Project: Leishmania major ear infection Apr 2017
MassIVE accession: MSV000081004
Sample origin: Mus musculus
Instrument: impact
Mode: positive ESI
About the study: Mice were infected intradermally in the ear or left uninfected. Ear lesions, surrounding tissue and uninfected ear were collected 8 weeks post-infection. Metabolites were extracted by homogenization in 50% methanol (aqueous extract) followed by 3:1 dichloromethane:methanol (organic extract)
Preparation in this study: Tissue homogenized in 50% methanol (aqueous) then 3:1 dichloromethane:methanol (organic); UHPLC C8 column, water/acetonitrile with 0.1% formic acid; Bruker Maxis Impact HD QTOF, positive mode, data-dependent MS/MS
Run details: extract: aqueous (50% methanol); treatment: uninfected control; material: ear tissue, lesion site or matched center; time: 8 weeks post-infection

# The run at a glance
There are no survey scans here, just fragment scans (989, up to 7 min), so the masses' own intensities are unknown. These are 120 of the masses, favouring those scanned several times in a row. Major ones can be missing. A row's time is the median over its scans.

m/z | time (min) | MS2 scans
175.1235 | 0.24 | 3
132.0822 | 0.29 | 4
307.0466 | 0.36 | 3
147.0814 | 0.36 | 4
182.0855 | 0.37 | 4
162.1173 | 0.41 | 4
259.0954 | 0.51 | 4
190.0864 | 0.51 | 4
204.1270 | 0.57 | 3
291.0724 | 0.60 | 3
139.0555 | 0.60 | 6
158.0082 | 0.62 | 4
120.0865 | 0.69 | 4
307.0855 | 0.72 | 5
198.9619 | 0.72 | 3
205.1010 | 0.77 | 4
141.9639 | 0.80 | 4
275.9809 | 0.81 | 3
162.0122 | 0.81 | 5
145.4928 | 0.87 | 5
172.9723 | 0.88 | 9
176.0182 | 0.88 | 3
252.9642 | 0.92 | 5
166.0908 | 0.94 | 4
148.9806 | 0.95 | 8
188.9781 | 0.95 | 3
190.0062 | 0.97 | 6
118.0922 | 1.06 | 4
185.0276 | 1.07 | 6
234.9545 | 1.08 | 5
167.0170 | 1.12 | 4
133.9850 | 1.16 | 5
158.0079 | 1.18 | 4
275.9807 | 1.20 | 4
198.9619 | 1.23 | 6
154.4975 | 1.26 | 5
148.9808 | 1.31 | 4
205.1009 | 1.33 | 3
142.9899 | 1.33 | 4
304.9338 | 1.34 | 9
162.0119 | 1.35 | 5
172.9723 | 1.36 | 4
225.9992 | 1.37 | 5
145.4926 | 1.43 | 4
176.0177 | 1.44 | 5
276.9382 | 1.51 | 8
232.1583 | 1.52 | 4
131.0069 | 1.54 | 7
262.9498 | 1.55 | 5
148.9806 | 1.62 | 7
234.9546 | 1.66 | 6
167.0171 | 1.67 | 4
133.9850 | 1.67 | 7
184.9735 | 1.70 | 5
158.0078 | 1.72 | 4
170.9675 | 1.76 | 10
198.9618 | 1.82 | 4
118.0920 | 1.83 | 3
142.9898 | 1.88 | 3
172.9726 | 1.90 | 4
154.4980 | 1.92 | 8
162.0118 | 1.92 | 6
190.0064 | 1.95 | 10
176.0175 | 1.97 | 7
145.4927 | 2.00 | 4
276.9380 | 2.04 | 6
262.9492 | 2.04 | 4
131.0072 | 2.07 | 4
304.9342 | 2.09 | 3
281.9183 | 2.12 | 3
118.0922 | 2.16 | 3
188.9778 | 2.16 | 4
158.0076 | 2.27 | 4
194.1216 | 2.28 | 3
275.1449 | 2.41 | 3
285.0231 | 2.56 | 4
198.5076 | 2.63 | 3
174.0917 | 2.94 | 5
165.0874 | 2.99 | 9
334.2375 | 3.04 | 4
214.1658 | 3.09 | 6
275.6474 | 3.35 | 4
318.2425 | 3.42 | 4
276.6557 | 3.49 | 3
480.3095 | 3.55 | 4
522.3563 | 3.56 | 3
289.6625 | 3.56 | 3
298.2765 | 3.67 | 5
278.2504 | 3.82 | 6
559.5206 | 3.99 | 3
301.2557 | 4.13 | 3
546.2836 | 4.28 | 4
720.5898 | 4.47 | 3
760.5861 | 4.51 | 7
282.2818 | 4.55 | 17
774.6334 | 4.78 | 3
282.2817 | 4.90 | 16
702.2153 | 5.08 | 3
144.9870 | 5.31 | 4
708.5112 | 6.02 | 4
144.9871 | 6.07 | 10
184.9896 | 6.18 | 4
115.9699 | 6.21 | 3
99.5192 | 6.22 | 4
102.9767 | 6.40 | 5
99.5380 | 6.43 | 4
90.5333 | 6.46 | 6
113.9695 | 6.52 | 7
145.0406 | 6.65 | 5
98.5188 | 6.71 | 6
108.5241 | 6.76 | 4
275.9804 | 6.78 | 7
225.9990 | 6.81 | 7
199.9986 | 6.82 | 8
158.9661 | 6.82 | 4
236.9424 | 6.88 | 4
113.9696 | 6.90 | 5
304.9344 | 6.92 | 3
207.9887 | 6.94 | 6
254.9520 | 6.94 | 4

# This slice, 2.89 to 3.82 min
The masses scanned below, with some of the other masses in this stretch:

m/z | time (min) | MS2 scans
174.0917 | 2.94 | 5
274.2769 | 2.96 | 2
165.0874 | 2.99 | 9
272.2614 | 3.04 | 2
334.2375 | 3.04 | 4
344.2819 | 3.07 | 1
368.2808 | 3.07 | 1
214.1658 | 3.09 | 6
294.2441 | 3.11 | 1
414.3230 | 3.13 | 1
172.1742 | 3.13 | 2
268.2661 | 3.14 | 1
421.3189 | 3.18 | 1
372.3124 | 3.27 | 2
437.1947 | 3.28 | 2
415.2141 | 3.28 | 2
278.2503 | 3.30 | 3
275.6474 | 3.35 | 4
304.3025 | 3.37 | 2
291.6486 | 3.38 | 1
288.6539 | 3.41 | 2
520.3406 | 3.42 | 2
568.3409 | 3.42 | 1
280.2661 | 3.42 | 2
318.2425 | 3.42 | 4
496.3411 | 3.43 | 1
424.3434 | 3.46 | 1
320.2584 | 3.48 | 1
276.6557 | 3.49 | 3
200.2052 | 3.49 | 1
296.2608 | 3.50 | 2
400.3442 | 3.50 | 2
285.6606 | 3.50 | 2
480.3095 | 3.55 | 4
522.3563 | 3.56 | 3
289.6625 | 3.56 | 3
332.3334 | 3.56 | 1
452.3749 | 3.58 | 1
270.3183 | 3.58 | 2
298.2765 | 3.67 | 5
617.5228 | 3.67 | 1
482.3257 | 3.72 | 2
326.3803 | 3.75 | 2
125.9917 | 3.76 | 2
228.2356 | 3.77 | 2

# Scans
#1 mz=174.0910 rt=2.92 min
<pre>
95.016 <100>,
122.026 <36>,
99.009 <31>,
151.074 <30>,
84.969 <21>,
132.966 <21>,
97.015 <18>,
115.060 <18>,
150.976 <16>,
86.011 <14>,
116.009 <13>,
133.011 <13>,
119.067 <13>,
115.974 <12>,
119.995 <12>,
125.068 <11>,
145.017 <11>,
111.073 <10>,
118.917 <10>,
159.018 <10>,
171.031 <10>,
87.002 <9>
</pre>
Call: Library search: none. No formula scored well.

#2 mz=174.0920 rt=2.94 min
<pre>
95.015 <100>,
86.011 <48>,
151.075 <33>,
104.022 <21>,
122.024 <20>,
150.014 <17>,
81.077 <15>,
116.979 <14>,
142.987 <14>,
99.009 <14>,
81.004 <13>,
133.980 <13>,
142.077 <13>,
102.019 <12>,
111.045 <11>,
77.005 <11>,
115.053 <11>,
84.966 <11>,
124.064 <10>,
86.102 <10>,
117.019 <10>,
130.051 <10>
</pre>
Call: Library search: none. No formula scored well.

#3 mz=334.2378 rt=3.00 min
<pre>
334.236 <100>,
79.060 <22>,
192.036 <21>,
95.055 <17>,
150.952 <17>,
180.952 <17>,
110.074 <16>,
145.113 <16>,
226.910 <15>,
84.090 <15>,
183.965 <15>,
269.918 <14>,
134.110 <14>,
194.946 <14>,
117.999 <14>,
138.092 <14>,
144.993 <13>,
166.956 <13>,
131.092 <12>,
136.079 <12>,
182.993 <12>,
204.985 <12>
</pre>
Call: Ion formula probably C20H32NO3+. This scan alone may not settle the call. Some main peaks are unassigned, so the spectrum may be mixed.

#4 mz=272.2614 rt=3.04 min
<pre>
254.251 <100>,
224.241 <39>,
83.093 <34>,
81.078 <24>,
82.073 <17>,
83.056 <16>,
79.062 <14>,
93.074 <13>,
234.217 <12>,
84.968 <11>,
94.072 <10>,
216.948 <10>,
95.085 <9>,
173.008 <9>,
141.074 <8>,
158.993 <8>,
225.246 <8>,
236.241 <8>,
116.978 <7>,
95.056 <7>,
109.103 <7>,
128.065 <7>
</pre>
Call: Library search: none. No formula scored well. Precursor loses H2O to 254.251.

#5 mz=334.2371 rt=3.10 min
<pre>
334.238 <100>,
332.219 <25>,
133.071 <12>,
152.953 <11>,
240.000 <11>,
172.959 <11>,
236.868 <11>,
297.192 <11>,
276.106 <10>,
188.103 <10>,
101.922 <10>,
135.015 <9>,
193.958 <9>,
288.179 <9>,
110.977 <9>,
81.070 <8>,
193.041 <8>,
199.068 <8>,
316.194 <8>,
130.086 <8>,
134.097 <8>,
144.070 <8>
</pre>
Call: Ion formula probably C20H32NO3+. This scan alone may not settle the call.

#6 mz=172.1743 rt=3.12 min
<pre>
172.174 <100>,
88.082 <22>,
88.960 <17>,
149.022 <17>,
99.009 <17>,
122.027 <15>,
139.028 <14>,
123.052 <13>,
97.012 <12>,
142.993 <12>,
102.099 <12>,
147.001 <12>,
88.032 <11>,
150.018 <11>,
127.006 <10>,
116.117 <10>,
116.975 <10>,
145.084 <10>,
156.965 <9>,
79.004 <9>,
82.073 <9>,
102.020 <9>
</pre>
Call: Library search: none. No formula scored well.

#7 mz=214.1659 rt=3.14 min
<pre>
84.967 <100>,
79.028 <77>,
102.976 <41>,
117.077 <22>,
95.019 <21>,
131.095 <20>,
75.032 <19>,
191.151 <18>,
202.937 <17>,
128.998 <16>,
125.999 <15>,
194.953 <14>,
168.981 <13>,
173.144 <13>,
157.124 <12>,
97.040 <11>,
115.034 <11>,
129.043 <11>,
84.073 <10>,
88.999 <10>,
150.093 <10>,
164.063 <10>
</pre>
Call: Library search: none. No formula scored well.

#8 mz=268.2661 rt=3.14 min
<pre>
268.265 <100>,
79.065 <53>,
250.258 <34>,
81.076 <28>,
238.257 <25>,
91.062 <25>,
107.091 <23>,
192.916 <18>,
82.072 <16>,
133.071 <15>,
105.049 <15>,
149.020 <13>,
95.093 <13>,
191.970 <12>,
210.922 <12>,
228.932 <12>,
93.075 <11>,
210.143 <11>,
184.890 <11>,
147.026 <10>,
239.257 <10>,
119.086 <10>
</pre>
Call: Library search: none. No formula scored well. Precursor loses H2O to 250.258, CH2O to 238.257.

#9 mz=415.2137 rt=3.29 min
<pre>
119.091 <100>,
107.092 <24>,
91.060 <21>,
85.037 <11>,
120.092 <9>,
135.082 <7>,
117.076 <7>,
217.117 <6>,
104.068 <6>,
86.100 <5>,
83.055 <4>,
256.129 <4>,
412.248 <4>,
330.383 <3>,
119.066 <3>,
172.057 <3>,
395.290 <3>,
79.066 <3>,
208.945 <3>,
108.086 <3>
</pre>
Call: Ion formula probably C24H31O6+.

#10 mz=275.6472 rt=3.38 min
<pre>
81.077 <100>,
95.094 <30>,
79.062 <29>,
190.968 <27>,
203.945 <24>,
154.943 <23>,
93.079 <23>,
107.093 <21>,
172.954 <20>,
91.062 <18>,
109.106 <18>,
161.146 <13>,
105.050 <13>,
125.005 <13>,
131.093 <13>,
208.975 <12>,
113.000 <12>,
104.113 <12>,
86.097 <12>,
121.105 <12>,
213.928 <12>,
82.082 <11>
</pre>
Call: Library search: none. No formula scored well.

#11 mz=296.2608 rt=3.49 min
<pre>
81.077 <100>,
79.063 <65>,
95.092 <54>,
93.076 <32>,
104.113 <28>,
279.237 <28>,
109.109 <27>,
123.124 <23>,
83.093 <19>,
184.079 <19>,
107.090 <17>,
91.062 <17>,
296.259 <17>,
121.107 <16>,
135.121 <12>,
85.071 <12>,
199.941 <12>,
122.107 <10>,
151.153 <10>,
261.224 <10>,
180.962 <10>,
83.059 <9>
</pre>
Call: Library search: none. No formula scored well. Precursor loses NH3 to 279.237, H2O + NH3 to 261.224.

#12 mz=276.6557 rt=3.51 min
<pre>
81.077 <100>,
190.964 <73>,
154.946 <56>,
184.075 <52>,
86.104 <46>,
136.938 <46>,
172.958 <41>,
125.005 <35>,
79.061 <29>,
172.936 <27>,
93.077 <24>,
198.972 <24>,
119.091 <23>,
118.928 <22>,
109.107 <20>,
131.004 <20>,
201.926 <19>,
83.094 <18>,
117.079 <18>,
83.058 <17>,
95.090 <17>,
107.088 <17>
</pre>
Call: Reads as inorganic or metal-containing ion. This scan alone may not settle the call. Confidence 0.78.

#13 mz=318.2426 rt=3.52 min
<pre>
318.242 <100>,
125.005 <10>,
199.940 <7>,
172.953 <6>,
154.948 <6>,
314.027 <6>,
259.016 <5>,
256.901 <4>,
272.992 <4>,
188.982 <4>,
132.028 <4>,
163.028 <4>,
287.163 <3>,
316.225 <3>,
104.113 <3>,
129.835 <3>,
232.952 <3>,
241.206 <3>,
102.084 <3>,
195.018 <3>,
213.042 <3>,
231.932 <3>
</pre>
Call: Ion formula probably C20H32NO2+.

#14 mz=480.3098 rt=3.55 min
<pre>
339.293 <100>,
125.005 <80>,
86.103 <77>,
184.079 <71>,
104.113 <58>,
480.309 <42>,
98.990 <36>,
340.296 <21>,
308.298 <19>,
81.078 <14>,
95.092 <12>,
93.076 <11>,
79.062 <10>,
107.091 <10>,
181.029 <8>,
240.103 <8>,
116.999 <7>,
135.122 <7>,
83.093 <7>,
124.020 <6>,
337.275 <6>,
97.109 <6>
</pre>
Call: Ion formula probably C23H47NO7P+. Some main peaks are unassigned, so the spectrum may be mixed.

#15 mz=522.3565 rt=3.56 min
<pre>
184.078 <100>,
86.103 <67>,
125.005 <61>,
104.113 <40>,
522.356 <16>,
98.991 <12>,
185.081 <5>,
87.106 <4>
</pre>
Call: Composition C26H53NO7P+; not identified further. Some main peaks are unassigned, so the spectrum may be mixed.

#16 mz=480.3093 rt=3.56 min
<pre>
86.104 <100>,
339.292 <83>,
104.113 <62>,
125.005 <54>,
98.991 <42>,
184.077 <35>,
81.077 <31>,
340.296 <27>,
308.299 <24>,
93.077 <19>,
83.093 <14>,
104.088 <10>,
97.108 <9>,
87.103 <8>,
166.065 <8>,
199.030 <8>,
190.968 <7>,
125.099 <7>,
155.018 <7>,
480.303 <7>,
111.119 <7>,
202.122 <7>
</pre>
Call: Composition C23H47NO7P+; not identified further. Some main peaks are unassigned, so the spectrum may be mixed.

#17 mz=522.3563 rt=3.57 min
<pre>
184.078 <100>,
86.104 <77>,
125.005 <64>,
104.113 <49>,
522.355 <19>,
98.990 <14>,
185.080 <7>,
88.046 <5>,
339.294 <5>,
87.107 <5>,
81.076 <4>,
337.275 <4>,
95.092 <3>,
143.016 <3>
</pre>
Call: Composition C26H53NO7P+; not identified further. Some main peaks are unassigned, so the spectrum may be mixed.

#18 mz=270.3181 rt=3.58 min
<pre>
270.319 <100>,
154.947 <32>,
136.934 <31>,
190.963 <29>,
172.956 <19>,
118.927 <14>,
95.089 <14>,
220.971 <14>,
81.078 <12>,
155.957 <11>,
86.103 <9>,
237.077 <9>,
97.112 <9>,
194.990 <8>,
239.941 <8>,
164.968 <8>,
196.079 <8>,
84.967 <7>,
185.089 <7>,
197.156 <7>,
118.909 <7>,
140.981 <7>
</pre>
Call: Ion formula probably C18H40N+. May be an in-source fragment. Some main peaks are unassigned, so the spectrum may be mixed.

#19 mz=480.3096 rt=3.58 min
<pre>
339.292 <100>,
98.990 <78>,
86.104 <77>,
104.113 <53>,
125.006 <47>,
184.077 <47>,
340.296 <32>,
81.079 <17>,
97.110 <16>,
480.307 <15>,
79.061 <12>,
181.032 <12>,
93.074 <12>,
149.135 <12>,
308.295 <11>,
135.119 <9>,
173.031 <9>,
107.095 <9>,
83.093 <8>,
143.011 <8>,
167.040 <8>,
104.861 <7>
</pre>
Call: Composition C23H47NO7P+; not identified further. Some main peaks are unassigned, so the spectrum may be mixed.

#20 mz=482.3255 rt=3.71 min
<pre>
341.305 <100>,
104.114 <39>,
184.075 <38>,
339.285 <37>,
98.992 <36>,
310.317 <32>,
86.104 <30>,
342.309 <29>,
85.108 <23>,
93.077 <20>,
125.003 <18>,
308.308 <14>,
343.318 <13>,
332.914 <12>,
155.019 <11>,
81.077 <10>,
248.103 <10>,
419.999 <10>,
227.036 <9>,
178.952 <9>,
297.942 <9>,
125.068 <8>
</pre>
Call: Ion formula probably C23H49NO7P+. Another ion of the same compound would help confirm this.

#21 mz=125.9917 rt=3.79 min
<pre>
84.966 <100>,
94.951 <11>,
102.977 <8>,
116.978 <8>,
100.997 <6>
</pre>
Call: Reads as inorganic or metal-containing ion. Confidence 0.80.

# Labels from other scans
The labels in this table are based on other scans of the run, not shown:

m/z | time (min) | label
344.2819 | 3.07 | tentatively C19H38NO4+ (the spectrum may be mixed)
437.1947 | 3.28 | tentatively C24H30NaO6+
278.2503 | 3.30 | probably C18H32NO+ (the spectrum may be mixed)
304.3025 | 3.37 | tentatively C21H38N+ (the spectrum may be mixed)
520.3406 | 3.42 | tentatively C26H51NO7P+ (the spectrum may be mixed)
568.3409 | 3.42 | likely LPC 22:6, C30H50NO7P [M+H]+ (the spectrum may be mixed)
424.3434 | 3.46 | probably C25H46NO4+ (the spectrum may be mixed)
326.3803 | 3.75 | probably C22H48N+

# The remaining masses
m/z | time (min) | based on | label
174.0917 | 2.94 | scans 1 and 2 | unlabelled
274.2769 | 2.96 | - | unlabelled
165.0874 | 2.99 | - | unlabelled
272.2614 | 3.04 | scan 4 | unlabelled
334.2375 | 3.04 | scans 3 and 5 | tentatively C20H32NO3+ (the spectrum may be mixed)
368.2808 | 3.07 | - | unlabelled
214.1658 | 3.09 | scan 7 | unlabelled
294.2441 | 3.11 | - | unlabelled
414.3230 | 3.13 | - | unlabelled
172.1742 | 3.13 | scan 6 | unlabelled
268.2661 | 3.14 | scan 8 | unlabelled
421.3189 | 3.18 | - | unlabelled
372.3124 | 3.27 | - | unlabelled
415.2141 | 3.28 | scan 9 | tentatively C24H31O6+
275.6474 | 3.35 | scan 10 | unlabelled
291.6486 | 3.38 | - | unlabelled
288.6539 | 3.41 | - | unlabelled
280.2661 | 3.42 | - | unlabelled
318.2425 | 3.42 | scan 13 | tentatively C20H32NO2+
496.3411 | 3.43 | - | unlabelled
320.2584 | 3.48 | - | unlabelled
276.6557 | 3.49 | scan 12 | probably an inorganic or metal-containing ion
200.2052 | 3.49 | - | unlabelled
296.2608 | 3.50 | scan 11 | unlabelled
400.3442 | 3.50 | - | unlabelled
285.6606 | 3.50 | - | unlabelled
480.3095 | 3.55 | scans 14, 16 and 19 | tentatively C23H47NO7P+ (the spectrum may be mixed)
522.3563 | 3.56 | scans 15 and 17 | probably C26H53NO7P+ (the spectrum may be mixed)
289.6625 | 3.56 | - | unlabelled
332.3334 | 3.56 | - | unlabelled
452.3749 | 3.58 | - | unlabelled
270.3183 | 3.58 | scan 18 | tentatively C18H40N+ (the spectrum may be mixed)
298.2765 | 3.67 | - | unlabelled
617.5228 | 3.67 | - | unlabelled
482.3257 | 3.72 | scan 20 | tentatively C23H49NO7P+
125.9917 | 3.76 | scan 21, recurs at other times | probably an inorganic or metal-containing ion (perhaps background, or a peak's tail)
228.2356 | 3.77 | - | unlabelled